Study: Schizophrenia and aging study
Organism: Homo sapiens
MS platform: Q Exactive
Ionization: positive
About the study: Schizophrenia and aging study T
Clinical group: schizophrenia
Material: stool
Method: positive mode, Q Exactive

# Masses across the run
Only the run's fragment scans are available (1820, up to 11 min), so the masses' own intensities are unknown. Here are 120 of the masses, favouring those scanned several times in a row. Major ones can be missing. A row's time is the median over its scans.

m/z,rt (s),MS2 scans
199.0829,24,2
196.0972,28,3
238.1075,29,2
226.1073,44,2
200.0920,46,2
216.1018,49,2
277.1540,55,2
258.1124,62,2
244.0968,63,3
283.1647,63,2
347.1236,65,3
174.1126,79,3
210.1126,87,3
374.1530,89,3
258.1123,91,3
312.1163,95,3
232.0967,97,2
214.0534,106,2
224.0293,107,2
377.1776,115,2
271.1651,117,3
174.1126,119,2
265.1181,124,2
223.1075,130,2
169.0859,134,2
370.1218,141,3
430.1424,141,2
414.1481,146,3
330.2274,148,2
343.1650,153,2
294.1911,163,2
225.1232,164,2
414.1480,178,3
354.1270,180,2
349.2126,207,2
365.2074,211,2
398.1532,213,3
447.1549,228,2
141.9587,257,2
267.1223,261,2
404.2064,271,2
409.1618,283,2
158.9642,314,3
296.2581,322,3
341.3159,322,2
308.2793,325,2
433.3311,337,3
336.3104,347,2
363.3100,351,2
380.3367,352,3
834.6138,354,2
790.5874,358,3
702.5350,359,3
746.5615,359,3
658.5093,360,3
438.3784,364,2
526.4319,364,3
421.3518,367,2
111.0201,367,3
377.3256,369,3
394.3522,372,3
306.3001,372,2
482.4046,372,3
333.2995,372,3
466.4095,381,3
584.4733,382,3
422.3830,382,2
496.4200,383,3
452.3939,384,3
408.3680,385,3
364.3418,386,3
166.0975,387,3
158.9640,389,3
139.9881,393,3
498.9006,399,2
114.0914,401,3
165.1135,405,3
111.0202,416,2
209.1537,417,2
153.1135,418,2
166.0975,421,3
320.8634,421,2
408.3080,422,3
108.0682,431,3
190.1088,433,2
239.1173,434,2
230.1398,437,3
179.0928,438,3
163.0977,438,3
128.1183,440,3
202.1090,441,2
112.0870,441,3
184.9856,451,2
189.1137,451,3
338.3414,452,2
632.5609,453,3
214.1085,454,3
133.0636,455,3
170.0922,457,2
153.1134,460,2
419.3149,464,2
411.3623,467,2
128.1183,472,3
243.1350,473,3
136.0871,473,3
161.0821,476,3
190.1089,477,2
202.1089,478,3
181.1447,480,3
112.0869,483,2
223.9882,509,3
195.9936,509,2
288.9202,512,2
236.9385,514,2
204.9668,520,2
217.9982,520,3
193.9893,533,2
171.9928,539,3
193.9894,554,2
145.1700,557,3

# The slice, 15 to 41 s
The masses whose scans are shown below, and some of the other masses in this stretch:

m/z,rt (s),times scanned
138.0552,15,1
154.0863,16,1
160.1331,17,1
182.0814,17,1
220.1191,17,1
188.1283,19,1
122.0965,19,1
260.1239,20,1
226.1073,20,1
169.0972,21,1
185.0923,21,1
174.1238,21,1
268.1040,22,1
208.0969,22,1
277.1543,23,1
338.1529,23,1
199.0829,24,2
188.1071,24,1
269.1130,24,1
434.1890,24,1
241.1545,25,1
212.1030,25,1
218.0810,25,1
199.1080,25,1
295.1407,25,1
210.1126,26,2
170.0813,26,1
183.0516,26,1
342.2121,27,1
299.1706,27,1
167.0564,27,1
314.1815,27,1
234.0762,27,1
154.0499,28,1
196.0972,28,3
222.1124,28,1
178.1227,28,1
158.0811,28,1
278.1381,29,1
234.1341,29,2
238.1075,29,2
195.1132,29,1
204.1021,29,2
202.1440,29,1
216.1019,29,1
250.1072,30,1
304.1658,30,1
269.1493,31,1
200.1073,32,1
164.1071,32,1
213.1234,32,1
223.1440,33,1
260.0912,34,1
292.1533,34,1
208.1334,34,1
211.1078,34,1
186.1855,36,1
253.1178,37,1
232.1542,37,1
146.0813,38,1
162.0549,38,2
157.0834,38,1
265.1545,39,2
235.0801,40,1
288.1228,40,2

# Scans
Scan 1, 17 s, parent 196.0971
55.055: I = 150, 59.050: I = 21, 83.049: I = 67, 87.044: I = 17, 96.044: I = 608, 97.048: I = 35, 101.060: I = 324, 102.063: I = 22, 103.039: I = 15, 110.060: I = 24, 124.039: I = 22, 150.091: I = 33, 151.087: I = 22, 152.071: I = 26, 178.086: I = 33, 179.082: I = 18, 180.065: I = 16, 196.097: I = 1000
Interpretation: Composition C10H14NO3+; not identified further. (p = 0.99).
Structure candidates for C10H13NO3 [M+H]+, most likely first:
5-(4-oxo-1-pyridinyl)pentanoic acid, O=C(O)CCCCn1ccc(=O)cc1 0.14
O=C([O-])CCCC[n+]1cccc(O)c1 (in silico) 0.03
not listed 0.83
Assigned peaks:
m/z 196.097 C10H14NO3+ precursor
m/z 178.086 C10H12NO2+ (loss of H2O)
m/z 152.071 C8H10NO2+ (loss of C2H4O)
m/z 150.091 C9H12NO+ (loss of CH2O2)
m/z 101.060 C5H9O2+ (loss of C5H5NO)
m/z 96.044 C5H6NO+ (loss of C5H8O2)
m/z 83.049 C5H7O+ (loss of C5H7NO2)
m/z 55.055 C4H7+ (loss of C6H7NO3)

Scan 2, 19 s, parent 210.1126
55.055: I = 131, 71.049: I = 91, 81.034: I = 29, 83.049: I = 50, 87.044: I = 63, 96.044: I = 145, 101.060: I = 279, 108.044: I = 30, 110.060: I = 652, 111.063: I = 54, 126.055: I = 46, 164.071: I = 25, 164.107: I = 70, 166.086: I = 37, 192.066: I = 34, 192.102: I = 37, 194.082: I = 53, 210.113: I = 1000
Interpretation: Composition C11H16NO3+; not identified further. (p = 0.99).
Assigned peaks:
m/z 210.113 C11H16NO3+ precursor
m/z 194.082 C10H12NO3+ (loss of CH4)
m/z 192.102 C11H14NO2+ (loss of H2O)
m/z 166.086 C9H12NO2+ (loss of C2H4O)
m/z 164.107 C10H14NO+ (loss of CH2O2)
m/z 126.055 C6H8NO2+ (loss of C5H8O)
m/z 110.060 C6H8NO+ (loss of C5H8O2)
m/z 108.044 C6H6NO+ (loss of C5H10O2)
m/z 101.060 C5H9O2+ (loss of C6H7NO)
m/z 96.044 C5H6NO+ (loss of C6H10O2)
m/z 87.044 C4H7O2+ (loss of C7H9NO)
m/z 83.049 C5H7O+ (loss of C6H9NO2)
m/z 81.034 C5H5O+ (loss of C6H11NO2)
m/z 71.049 C4H7O+ (loss of C7H9NO2)
m/z 55.055 C4H7+ (loss of C7H9NO3)

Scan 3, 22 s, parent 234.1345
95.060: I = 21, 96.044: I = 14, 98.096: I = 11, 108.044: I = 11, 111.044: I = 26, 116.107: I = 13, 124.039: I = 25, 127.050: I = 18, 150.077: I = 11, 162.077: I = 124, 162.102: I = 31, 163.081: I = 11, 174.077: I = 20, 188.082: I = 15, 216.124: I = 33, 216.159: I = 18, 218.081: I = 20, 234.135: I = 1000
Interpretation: Likely formula C11H15N5O ([M+H]+, ion C11H16N5O+). This scan alone may not settle the call. (p = 0.75).
Assigned peaks:
m/z 234.135 C11H16N5O+ precursor
m/z 216.124 C11H14N5+ (loss of H2O)
m/z 188.082 C10H10N3O+ (loss of CH6N2)
m/z 174.077 C8H8N5+ (loss of C3H8O)
m/z 162.102 C9H12N3+ (loss of C2H4N2O)
m/z 162.077 C7H8N5+ (loss of C4H8O)
m/z 150.077 C6H8N5+ (loss of C5H8O)
m/z 108.044 C6H6NO+ (loss of C5H10N4)
m/z 98.096 C6H12N+ (loss of C5H4N4O)
m/z 96.044 C5H6NO+ (loss of C6H10N4)
m/z 95.060 C5H7N2+ (loss of C6H9N3O)

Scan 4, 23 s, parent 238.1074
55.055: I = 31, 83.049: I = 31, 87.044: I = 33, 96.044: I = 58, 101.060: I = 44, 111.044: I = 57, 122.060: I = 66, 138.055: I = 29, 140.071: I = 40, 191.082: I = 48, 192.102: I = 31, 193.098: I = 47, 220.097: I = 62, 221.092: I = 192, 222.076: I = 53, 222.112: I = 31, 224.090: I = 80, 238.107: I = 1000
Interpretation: Likely formula C12H15NO4 ([M+H]+, ion C12H16NO4+). This scan alone may not settle the call. (p = 0.78).
Assigned peaks:
m/z 238.107 C12H16NO4+ precursor
m/z 222.076 C11H12NO4+ (loss of CH4)
m/z 220.097 C12H14NO3+ (loss of H2O)
m/z 192.102 C11H14NO2+ (loss of CH2O2)
m/z 140.071 C7H10NO2+ (loss of C5H6O2)
m/z 138.055 C7H8NO2+ (loss of C5H8O2)
m/z 122.060 C7H8NO+ (loss of C5H8O3)
m/z 111.044 C6H7O2+ (loss of C6H9NO2)
m/z 101.060 C5H9O2+ (loss of C7H7NO2)
m/z 96.044 C5H6NO+ (loss of C7H10O3)
m/z 87.044 C4H7O2+ (loss of C8H9NO2)
m/z 83.049 C5H7O+ (loss of C7H9NO3)
m/z 55.055 C4H7+ (loss of C8H9NO4)

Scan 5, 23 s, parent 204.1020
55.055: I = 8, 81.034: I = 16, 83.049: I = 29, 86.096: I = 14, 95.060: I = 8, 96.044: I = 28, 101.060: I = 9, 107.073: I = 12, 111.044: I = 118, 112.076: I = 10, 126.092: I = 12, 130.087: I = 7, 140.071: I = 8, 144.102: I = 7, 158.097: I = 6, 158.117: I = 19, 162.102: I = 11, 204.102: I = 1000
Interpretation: Composition C12H14NO2+; not identified further. (p = 0.96).
Assigned peaks:
m/z 204.102 C12H14NO2+ precursor
m/z 158.097 C11H12N+ (loss of CH2O2)
m/z 140.071 C7H10NO2+ (loss of C5H4)
m/z 112.076 C6H10NO+ (loss of C6H4O)
m/z 111.044 C6H7O2+ (loss of C6H7N)
m/z 101.060 C5H9O2+ (loss of C7H5N)
m/z 96.044 C5H6NO+ (loss of C7H8O)
m/z 83.049 C5H7O+ (loss of C7H7NO)
m/z 81.034 C5H5O+ (loss of C7H9NO)
m/z 55.055 C4H7+ (loss of C8H7NO2)

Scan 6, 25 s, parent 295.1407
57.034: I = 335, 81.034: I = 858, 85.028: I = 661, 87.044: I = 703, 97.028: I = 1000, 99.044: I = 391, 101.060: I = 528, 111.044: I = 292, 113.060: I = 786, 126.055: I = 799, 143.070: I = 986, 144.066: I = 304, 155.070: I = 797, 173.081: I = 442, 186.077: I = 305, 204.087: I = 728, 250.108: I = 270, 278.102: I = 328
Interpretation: Small ions: 173.081 C8H13O4+, 144.066 C6H10NO3+, 143.070 C7H11O3+, 126.055 C6H8NO2+, 113.060 C6H9O2+, 111.044 C6H7O2+, 101.060 C5H9O2+, 99.044 C5H7O2+, 97.028 C5H5O2+, 87.044 C4H7O2+, 85.028 C4H5O2+, 81.034 C5H5O+, 57.034 C3H5O+.

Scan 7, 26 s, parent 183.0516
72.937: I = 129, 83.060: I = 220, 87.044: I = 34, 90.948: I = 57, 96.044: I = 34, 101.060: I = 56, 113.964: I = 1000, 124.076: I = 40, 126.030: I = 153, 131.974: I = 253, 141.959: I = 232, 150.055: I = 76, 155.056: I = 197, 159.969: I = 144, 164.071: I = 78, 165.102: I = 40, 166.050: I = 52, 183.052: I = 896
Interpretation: Ion formula probably C6H7N4O3+.

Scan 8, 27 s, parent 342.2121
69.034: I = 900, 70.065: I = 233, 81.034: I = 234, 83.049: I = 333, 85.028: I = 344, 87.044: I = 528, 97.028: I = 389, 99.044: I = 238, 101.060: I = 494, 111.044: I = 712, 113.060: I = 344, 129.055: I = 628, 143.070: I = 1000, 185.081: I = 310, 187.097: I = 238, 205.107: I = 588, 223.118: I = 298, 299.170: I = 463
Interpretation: Ion formula probably C14H32NO8+. The call may need more than this one scan. (p = 0.71).
Assigned peaks:
m/z 299.170 C12H27O8+ (loss of C2H5N)
m/z 223.118 C9H19O6+ (loss of C5H13NO2)
m/z 187.097 C9H15O4+
m/z 185.081 C9H13O4+
m/z 143.070 C7H11O3+
m/z 129.055 C6H9O3+
m/z 113.060 C6H9O2+
m/z 111.044 C6H7O2+
m/z 101.060 C5H9O2+
m/z 99.044 C5H7O2+
m/z 97.028 C5H5O2+
m/z 87.044 C4H7O2+
m/z 85.028 C4H5O2+
m/z 83.049 C5H7O+
m/z 81.034 C5H5O+
m/z 69.034 C4H5O+

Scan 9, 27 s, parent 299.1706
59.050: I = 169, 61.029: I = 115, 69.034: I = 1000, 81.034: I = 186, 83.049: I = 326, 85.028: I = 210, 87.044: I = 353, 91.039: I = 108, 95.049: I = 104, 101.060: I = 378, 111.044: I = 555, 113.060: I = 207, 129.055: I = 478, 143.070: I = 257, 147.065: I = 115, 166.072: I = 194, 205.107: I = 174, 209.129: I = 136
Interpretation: Ion formula probably C12H27O8+. (p = 0.78).
Assigned peaks:
m/z 205.107 C9H17O5+
m/z 147.065 C6H11O4+
m/z 143.070 C7H11O3+
m/z 129.055 C6H9O3+
m/z 113.060 C6H9O2+
m/z 111.044 C6H7O2+
m/z 101.060 C5H9O2+
m/z 95.049 C6H7O+
m/z 91.039 C3H7O3+
m/z 87.044 C4H7O2+
m/z 85.028 C4H5O2+
m/z 83.049 C5H7O+
m/z 81.034 C5H5O+
m/z 69.034 C4H5O+
m/z 61.029 C2H5O2+
m/z 59.050 C3H7O+

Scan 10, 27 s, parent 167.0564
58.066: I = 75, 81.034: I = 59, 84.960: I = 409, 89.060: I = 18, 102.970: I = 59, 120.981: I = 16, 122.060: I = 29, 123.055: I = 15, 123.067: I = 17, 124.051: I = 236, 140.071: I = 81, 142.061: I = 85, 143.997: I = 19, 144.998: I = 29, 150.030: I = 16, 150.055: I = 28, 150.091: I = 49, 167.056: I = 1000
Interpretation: Likely formula C6H6N4O2 ([M+H]+, ion C6H7N4O2+).

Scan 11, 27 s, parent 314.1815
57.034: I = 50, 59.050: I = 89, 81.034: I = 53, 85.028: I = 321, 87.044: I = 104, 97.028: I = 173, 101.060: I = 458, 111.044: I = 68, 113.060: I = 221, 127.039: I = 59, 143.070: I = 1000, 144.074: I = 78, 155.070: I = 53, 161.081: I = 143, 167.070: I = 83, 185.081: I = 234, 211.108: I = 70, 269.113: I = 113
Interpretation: Likely formula C12H24O8 ([M+NH4]+, ion C12H28NO8+). (p = 0.81).
Assigned peaks:
m/z 185.081 C9H13O4+
m/z 167.070 C9H11O3+
m/z 161.081 C7H13O4+
m/z 155.070 C8H11O3+
m/z 143.070 C7H11O3+
m/z 127.039 C6H7O3+
m/z 113.060 C6H9O2+
m/z 111.044 C6H7O2+
m/z 101.060 C5H9O2+
m/z 97.028 C5H5O2+
m/z 87.044 C4H7O2+
m/z 85.028 C4H5O2+
m/z 81.034 C5H5O+
m/z 59.050 C3H7O+
m/z 57.034 C3H5O+

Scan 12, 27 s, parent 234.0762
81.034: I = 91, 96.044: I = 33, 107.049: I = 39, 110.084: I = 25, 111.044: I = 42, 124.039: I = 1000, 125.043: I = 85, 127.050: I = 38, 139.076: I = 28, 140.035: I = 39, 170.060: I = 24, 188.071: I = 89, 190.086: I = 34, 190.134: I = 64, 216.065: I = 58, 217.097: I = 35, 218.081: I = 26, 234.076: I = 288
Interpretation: Composition C12H12NO4+; not identified further. (p = 1.00).
Assigned peaks:
m/z 234.076 C12H12NO4+ precursor
m/z 216.065 C12H10NO3+ (loss of H2O)
m/z 188.071 C11H10NO2+ (loss of CH2O2)
m/z 124.039 C6H6NO2+ (loss of C6H6O2)
m/z 111.044 C6H7O2+ (loss of C6H5NO2)
m/z 81.034 C5H5O+ (loss of C7H7NO3)

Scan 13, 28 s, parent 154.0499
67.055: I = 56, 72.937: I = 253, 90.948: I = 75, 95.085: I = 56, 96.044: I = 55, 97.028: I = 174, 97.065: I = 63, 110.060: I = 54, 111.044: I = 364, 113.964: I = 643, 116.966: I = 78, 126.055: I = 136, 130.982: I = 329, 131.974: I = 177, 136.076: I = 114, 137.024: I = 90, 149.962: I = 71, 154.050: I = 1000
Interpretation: Likely formula C7H7NO3 ([M+H]+, ion C7H8NO3+).

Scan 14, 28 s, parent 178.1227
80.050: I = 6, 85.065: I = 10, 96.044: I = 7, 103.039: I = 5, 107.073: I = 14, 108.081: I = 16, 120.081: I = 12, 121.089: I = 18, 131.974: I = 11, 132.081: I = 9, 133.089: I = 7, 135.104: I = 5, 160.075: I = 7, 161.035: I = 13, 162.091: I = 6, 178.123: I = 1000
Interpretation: Composition C11H16NO+; not identified further. (p = 0.99).
Assigned peaks:
m/z 178.123 C11H16NO+ precursor
m/z 162.091 C10H12NO+ (loss of CH4)
m/z 135.104 C9H13N+•
m/z 132.081 C9H10N+ (loss of C2H6O)
m/z 121.089 C8H11N+•
m/z 120.081 C8H10N+ (loss of C3H6O)
m/z 108.081 C7H10N+ (loss of C4H6O)
m/z 107.073 C7H9N+•
m/z 96.044 C5H6NO+ (loss of C6H10)
m/z 85.065 C5H9O+ (loss of C6H7N)
m/z 80.050 C5H6N+ (loss of C6H10O)

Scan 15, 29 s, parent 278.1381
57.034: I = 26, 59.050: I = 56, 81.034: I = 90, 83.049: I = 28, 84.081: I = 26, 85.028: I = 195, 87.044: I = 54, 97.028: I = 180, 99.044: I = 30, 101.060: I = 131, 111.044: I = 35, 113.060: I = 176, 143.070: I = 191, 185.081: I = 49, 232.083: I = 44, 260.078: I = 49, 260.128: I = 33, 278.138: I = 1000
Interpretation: Composition C15H20NO4+; not identified further. (p = 0.93).
Assigned peaks:
m/z 278.138 C15H20NO4+ precursor
m/z 260.128 C15H18NO3+ (loss of H2O)
m/z 185.081 C9H13O4+ (loss of C6H7N)
m/z 143.070 C7H11O3+ (loss of C8H9NO)
m/z 113.060 C6H9O2+ (loss of C9H11NO2)
m/z 111.044 C6H7O2+ (loss of C9H13NO2)
m/z 101.060 C5H9O2+ (loss of C10H11NO2)
m/z 99.044 C5H7O2+ (loss of C10H13NO2)
m/z 97.028 C5H5O2+ (loss of C10H15NO2)
m/z 87.044 C4H7O2+ (loss of C11H13NO2)
m/z 85.028 C4H5O2+ (loss of C11H15NO2)
m/z 84.081 C5H10N+ (loss of C10H10O4)
m/z 83.049 C5H7O+ (loss of C10H13NO3)
m/z 81.034 C5H5O+ (loss of C10H15NO3)
m/z 59.050 C3H7O+
m/z 57.034 C3H5O+

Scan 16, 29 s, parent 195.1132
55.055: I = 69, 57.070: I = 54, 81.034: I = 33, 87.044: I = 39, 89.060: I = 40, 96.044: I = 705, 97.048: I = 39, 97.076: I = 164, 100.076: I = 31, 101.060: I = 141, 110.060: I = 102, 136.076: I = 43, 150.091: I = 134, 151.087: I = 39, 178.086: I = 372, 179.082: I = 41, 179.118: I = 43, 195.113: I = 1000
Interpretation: Composition C10H15N2O2+; not identified further. (p = 0.91).
Assigned peaks:
m/z 195.113 C10H15N2O2+ precursor
m/z 179.082 C9H11N2O2+ (loss of CH4)
m/z 178.086 C10H12NO2+ (loss of NH3)
m/z 151.087 C8H11N2O+ (loss of C2H4O)
m/z 150.091 C9H12NO+ (loss of CH3NO)
m/z 136.076 C8H10NO+ (loss of C2H5NO)
m/z 110.060 C6H8NO+ (loss of C4H7NO)
m/z 101.060 C5H9O2+ (loss of C5H6N2)
m/z 100.076 C5H10NO+ (loss of C5H5NO)
m/z 97.076 C5H9N2+ (loss of C5H6O2)
m/z 96.044 C5H6NO+ (loss of C5H9NO)
m/z 87.044 C4H7O2+ (loss of C6H8N2)
m/z 81.034 C5H5O+ (loss of C5H10N2O)
m/z 57.070 C4H9+ (loss of C6H6N2O2)
m/z 55.055 C4H7+ (loss of C6H8N2O2)

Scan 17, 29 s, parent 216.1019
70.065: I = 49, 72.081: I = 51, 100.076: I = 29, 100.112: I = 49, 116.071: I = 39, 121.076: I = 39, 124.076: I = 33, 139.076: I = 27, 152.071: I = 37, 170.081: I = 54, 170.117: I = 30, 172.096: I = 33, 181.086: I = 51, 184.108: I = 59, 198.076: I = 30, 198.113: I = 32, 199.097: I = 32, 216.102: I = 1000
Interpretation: Ion formula probably C13H14NO2+.

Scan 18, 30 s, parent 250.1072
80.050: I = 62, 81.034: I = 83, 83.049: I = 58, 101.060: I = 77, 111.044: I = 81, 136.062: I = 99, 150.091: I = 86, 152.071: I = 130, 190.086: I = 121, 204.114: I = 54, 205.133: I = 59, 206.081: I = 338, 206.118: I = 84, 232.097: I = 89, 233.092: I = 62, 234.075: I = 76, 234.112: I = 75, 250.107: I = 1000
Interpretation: Composition C13H16NO4+; not identified further. (p = 0.98).
Assigned peaks:
m/z 250.107 C13H16NO4+ precursor
m/z 234.075 C12H12NO4+ (loss of CH4)
m/z 232.097 C13H14NO3+ (loss of H2O)
m/z 206.118 C12H16NO2+ (loss of CO2)
m/z 206.081 C11H12NO3+ (loss of C2H4O)
m/z 190.086 C11H12NO2+ (loss of C2H4O2)
m/z 152.071 C8H10NO2+ (loss of C5H6O2)
m/z 150.091 C9H12NO+ (loss of C4H4O3)
m/z 111.044 C6H7O2+ (loss of C7H9NO2)
m/z 101.060 C5H9O2+ (loss of C8H7NO2)
m/z 83.049 C5H7O+ (loss of C8H9NO3)
m/z 81.034 C5H5O+ (loss of C8H11NO3)
m/z 80.050 C5H6N+ (loss of C8H10O4)

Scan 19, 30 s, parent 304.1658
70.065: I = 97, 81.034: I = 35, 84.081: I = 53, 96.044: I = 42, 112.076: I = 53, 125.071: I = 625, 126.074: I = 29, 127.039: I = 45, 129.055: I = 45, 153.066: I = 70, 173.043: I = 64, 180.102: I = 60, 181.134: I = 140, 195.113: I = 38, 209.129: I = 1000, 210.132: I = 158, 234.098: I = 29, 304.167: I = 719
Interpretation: Ion formula probably C16H22N3O3+. (p = 0.51).
Assigned peaks:
m/z 304.167 C16H22N3O3+ precursor
m/z 209.129 C11H17N2O2+ (loss of C5H5NO)
m/z 181.134 C10H17N2O+ (loss of C6H5NO2)
m/z 180.102 C10H14NO2+ (loss of C6H8N2O)
m/z 153.066 C7H9N2O2+ (loss of C9H13NO)
m/z 129.055 C6H9O3+ (loss of C10H13N3)
m/z 127.039 C6H7O3+ (loss of C10H15N3)
m/z 125.071 C6H9N2O+ (loss of C10H13NO2)
m/z 112.076 C6H10NO+ (loss of C10H12N2O2)
m/z 96.044 C5H6NO+
m/z 84.081 C5H10N+
m/z 70.065 C4H8N+

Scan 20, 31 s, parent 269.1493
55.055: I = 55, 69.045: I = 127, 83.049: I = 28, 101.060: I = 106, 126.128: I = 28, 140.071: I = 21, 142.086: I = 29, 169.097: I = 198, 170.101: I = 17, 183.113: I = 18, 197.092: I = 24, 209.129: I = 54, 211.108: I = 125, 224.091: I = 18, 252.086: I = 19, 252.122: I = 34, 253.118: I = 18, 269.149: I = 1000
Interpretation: Ion formula probably C13H21N2O4+. (p = 0.81).
Assigned peaks:
m/z 269.149 C13H21N2O4+ precursor
m/z 253.118 C12H17N2O4+ (loss of CH4)
m/z 252.122 C13H18NO4+ (loss of NH3)
m/z 224.091 C11H14NO4+ (loss of C2H7N)
m/z 211.108 C10H15N2O3+ (loss of C3H6O)
m/z 209.129 C11H17N2O2+ (loss of C2H4O2)
m/z 197.092 C9H13N2O3+ (loss of C4H8O)
m/z 183.113 C9H15N2O2+ (loss of C4H6O2)
m/z 169.097 C8H13N2O2+ (loss of C5H8O2)
m/z 142.086 C7H12NO2+ (loss of C6H9NO2)
m/z 140.071 C7H10NO2+ (loss of C6H11NO2)
m/z 126.128 C8H16N+ (loss of C5H5NO4)
m/z 101.060 C5H9O2+ (loss of C8H12N2O2)
m/z 83.049 C5H7O+ (loss of C8H14N2O3)
m/z 69.045 C3H5N2+
m/z 55.055 C4H7+

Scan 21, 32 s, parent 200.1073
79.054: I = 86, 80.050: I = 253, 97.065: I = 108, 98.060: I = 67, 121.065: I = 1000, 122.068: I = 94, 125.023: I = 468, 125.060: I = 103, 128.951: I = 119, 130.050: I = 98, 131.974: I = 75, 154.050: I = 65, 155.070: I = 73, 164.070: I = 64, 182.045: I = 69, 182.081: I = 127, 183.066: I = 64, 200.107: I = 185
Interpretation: Composition C13H14NO+; not identified further. This scan alone may not settle the call. (p = 0.98).
Structure candidates, most likely first:
4-(2-pyridin-1-ium-1-ylethyl)phenolate, [O-]c1ccc(CC[n+]2ccccc2)cc1 as [M]+ 0.44
2-(2-pyridin-1-ium-1-ylethyl)phenol, Oc1ccccc1CC[n+]1ccccc1 as [M]+ 0.06
not listed 0.50
Assigned peaks:
m/z 200.107 C13H14NO+ precursor
m/z 121.065 C8H9O+ (loss of C5H5N)
m/z 98.060 C5H8NO+ (loss of C8H6)
m/z 97.065 C6H9O+ (loss of C7H5N)
m/z 80.050 C5H6N+ (loss of C8H8O)
m/z 79.054 C6H7+ (loss of C7H7NO)

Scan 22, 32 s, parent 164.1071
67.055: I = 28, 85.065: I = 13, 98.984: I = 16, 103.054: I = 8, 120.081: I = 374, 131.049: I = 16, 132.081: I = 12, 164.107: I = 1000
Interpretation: Composition C10H14NO+; not identified further. (p = 1.00).
Structure candidates for C10H15NO2 [M+H-H2O]+, most likely first:
N-Phenyldiethanolamine, OCCN(CCO)c1ccccc1 0.18
not listed 0.82
Assigned peaks:
m/z 164.107 C10H14NO+ precursor
m/z 120.081 C8H10N+ (loss of C2H4O)
m/z 67.055 C5H7+ (loss of C5H7NO)

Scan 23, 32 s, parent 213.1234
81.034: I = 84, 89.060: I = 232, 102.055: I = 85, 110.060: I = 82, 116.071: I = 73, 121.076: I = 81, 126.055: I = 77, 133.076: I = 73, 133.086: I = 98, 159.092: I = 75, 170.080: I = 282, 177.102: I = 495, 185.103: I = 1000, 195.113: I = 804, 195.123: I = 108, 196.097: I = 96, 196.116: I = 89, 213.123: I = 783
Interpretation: Likely formula C10H16N2O3 ([M+H]+, ion C10H17N2O3+). (p = 0.95).
Structure candidates for C10H16N2O3 [M+H]+, most likely first:
OCCc1cnc(CCO)c(CCO)n1 (in silico) 0.16
not listed 0.84
Assigned peaks:
m/z 213.123 C10H17N2O3+ precursor
m/z 196.097 C10H14NO3+ (loss of NH3)
m/z 195.113 C10H15N2O2+ (loss of H2O)
m/z 177.102 C10H13N2O+ (loss of 2 H2O)
m/z 159.092 C10H11N2+ (loss of 3 H2O)
m/z 133.086 C6H13O3+ (loss of C4H4N2)
m/z 133.076 C8H9N2+
m/z 126.055 C6H8NO2+ (loss of C4H9NO)
m/z 121.076 C7H9N2+ (loss of C3H8O3)
m/z 116.071 C5H10NO2+ (loss of C5H7NO)
m/z 110.060 C6H8NO+ (loss of C4H9NO2)
m/z 102.055 C4H8NO2+ (loss of C6H9NO)
m/z 89.060 C4H9O2+ (loss of C6H8N2O)
m/z 81.034 C5H5O+ (loss of C5H12N2O2)

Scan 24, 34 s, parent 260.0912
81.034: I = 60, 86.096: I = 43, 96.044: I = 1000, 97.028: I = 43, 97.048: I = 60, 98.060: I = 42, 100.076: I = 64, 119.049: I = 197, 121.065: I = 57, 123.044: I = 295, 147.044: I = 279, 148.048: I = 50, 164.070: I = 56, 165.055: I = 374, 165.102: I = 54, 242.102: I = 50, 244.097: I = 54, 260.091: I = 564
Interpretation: Composition C14H14NO4+; not identified further. (p = 1.00).
Assigned peaks:
m/z 260.091 C14H14NO4+ precursor
m/z 165.055 C9H9O3+ (loss of C5H5NO)
m/z 164.070 C9H10NO2+ (loss of C5H4O2)
m/z 147.044 C9H7O2+ (loss of C5H7NO2)
m/z 123.044 C7H7O2+ (loss of C7H7NO2)
m/z 121.065 C8H9O+ (loss of C6H5NO3)
m/z 119.049 C8H7O+ (loss of C6H7NO3)
m/z 98.060 C5H8NO+ (loss of C9H6O3)
m/z 97.028 C5H5O2+ (loss of C9H9NO2)
m/z 96.044 C5H6NO+ (loss of C9H8O3)
m/z 81.034 C5H5O+ (loss of C9H9NO3)

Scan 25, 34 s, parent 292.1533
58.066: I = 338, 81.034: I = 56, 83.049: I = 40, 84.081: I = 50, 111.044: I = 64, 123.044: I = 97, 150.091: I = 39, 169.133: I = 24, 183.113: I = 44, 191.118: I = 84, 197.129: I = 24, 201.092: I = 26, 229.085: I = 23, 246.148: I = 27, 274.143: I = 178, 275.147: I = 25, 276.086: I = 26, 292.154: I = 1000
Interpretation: Ion formula probably C16H22NO4+. (p = 0.86).
Assigned peaks:
m/z 292.154 C16H22NO4+ precursor
m/z 274.143 C16H20NO3+ (loss of H2O)
m/z 246.148 C15H20NO2+ (loss of CH2O2)
m/z 229.085 C14H13O3+
m/z 201.092 C13H13O2+ (loss of C3H9NO2)
m/z 150.091 C9H12NO+ (loss of C7H10O3)
m/z 123.044 C7H7O2+ (loss of C9H15NO2)
m/z 111.044 C6H7O2+ (loss of C10H15NO2)
m/z 84.081 C5H10N+
m/z 83.049 C5H7O+
m/z 81.034 C5H5O+
m/z 58.066 C3H8N+

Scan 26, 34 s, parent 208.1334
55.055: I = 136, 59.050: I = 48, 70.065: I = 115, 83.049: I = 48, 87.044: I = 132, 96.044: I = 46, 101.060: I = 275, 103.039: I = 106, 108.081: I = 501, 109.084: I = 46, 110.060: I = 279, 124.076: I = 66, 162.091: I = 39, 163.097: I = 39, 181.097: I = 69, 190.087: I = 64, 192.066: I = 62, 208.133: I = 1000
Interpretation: Composition C12H18NO2+; not identified further. (p = 1.00).
Assigned peaks:
m/z 208.133 C12H18NO2+ precursor
m/z 162.091 C10H12NO+ (loss of C2H6O)
m/z 124.076 C7H10NO+ (loss of C5H8O)
m/z 110.060 C6H8NO+ (loss of C6H10O)
m/z 108.081 C7H10N+ (loss of C5H8O2)
m/z 101.060 C5H9O2+ (loss of C7H9N)
m/z 96.044 C5H6NO+ (loss of C7H12O)
m/z 87.044 C4H7O2+ (loss of C8H11N)
m/z 83.049 C5H7O+ (loss of C7H11NO)
m/z 70.065 C4H8N+ (loss of C8H10O2)
m/z 59.050 C3H7O+ (loss of C9H11NO)
m/z 55.055 C4H7+ (loss of C8H11NO2)

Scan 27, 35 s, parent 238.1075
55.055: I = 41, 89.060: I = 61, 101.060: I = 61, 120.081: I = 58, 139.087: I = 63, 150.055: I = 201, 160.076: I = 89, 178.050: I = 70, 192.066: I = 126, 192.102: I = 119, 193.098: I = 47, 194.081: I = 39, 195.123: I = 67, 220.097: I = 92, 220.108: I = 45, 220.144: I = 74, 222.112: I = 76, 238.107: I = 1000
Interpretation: Likely formula C12H15NO4 ([M+H]+, ion C12H16NO4+). (p = 0.88).
Assigned peaks:
m/z 238.107 C12H16NO4+ precursor
m/z 220.097 C12H14NO3+ (loss of H2O)
m/z 194.081 C10H12NO3+ (loss of C2H4O)
m/z 192.102 C11H14NO2+ (loss of CH2O2)
m/z 192.066 C10H10NO3+ (loss of C2H6O)
m/z 178.050 C9H8NO3+ (loss of C3H8O)
m/z 160.076 C10H10NO+ (loss of C2H6O3)
m/z 150.055 C8H8NO2+ (loss of C4H8O2)
m/z 120.081 C8H10N+ (loss of C4H6O4)
m/z 101.060 C5H9O2+ (loss of C7H7NO2)
m/z 89.060 C4H9O2+ (loss of C8H7NO2)
m/z 55.055 C4H7+ (loss of C8H9NO4)

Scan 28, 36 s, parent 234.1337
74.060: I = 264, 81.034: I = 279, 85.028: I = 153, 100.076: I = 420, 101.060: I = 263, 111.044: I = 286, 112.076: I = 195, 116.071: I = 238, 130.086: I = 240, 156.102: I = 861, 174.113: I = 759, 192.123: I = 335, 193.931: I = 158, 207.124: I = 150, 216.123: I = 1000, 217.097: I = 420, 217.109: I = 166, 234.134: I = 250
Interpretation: Likely formula C10H19NO5 ([M+H]+, ion C10H20NO5+). (p = 0.91).
Assigned peaks:
m/z 234.134 C10H20NO5+ precursor
m/z 216.123 C10H18NO4+ (loss of H2O)
m/z 192.123 C8H18NO4+ (loss of C2H2O)
m/z 174.113 C8H16NO3+ (loss of C2H4O2)
m/z 156.102 C8H14NO2+ (loss of C2H6O3)
m/z 130.086 C6H12NO2+ (loss of C4H8O3)
m/z 116.071 C5H10NO2+ (loss of C5H10O3)
m/z 112.076 C6H10NO+ (loss of C4H10O4)
m/z 111.044 C6H7O2+
m/z 101.060 C5H9O2+ (loss of C5H11NO3)
m/z 100.076 C5H10NO+ (loss of C5H10O4)
m/z 85.028 C4H5O2+ (loss of C6H15NO3)
m/z 81.034 C5H5O+
m/z 74.060 C3H8NO+ (loss of C7H12O4)

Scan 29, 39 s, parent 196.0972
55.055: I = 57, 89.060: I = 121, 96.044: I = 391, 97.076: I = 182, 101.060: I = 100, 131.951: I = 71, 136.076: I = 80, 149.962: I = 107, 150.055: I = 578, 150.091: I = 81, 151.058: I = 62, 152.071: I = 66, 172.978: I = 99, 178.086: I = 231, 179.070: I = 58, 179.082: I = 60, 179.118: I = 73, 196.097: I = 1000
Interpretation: Elutes with scan 23, and together they fit one molecule, C10H16N2O3, as [M+H]+ there and [M+H-NH3]+ here. The ion is then C10H14NO3+.
Assigned peaks:
m/z 196.097 C10H14NO3+ precursor
m/z 179.070 C10H11O3+ (loss of NH3)
m/z 178.086 C10H12NO2+ (loss of H2O)
m/z 152.071 C8H10NO2+ (loss of C2H4O)
m/z 150.091 C9H12NO+ (loss of CH2O2)
m/z 150.055 C8H8NO2+ (loss of C2H6O)
m/z 136.076 C8H10NO+ (loss of C2H4O2)
m/z 101.060 C5H9O2+ (loss of C5H5NO)
m/z 96.044 C5H6NO+ (loss of C5H8O2)
m/z 89.060 C4H9O2+ (loss of C6H5NO)
m/z 55.055 C4H7+ (loss of C6H7NO3)

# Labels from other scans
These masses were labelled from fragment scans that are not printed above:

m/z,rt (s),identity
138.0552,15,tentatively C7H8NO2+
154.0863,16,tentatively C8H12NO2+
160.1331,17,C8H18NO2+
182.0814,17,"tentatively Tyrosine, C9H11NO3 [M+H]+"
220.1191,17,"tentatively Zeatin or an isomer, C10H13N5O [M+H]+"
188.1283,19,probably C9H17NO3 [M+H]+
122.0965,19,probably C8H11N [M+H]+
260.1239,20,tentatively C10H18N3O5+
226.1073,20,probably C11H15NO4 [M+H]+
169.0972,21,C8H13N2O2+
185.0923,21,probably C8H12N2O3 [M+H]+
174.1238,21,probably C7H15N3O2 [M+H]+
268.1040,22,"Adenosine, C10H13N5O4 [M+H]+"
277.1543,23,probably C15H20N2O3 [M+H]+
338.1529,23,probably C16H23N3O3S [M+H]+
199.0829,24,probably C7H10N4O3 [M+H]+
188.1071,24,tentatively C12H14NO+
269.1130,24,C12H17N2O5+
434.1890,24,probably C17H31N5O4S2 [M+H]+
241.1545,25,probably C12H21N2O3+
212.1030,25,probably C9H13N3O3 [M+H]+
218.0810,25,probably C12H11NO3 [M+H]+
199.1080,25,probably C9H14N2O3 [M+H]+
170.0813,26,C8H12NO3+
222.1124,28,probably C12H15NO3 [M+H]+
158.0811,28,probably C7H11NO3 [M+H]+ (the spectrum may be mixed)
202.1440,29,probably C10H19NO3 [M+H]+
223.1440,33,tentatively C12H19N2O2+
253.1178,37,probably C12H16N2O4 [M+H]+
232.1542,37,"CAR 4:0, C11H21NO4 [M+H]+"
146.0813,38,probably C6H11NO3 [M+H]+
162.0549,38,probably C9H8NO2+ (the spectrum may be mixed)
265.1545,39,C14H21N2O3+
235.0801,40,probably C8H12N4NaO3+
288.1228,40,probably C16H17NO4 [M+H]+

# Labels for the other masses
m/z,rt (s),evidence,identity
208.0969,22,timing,probably [M+H-H2O]+ of the molecule that gives 226.1073 (C11H15NO4)
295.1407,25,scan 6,no label
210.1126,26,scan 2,C11H16NO3+
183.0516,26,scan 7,tentatively C6H7N4O3+
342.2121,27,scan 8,tentatively C14H32NO8+
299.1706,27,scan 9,tentatively C12H27O8+
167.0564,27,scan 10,probably C6H6N4O2 [M+H]+
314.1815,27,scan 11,probably C12H24O8 [M+NH4]+
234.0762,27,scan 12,C12H12NO4+
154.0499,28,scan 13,probably C7H7NO3 [M+H]+
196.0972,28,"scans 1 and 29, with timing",probably [M+H-NH3]+ of the molecule that gives 213.1234 (C10H16N2O3)
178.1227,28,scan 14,C11H16NO+
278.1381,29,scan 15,C15H20NO4+
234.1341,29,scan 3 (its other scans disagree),probably C11H15N5O [M+H]+
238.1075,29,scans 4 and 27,probably C12H15NO4 [M+H]+
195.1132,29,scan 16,C10H15N2O2+
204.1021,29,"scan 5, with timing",probably [M+H-H2O]+ of the molecule that gives 222.1124 (C12H15NO3)
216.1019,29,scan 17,tentatively C13H14NO2+
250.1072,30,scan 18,C13H16NO4+
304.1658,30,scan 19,tentatively C16H22N3O3+
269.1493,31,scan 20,tentatively C13H21N2O4+
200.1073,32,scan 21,probably C13H14NO+
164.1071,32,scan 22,C10H14NO+
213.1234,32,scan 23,probably C10H16N2O3 [M+H]+
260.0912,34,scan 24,C14H14NO4+
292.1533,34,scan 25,tentatively C16H22NO4+
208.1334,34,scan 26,C12H18NO2+
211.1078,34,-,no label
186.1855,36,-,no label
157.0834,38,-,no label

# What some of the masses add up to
- At 20 s, 2 masses probably come from one molecule, C11H15NO4: 226.1073 [M+H]+ and 208.0969 [M+H-H2O]+.
- At 28 s, 2 masses probably come from one molecule, C12H15NO3: 222.1124 [M+H]+ and 204.1021 [M+H-H2O]+.
- At 32 s, 2 masses probably come from one molecule, C10H16N2O3: 213.1234 [M+H]+ and 196.0972 [M+H-NH3]+.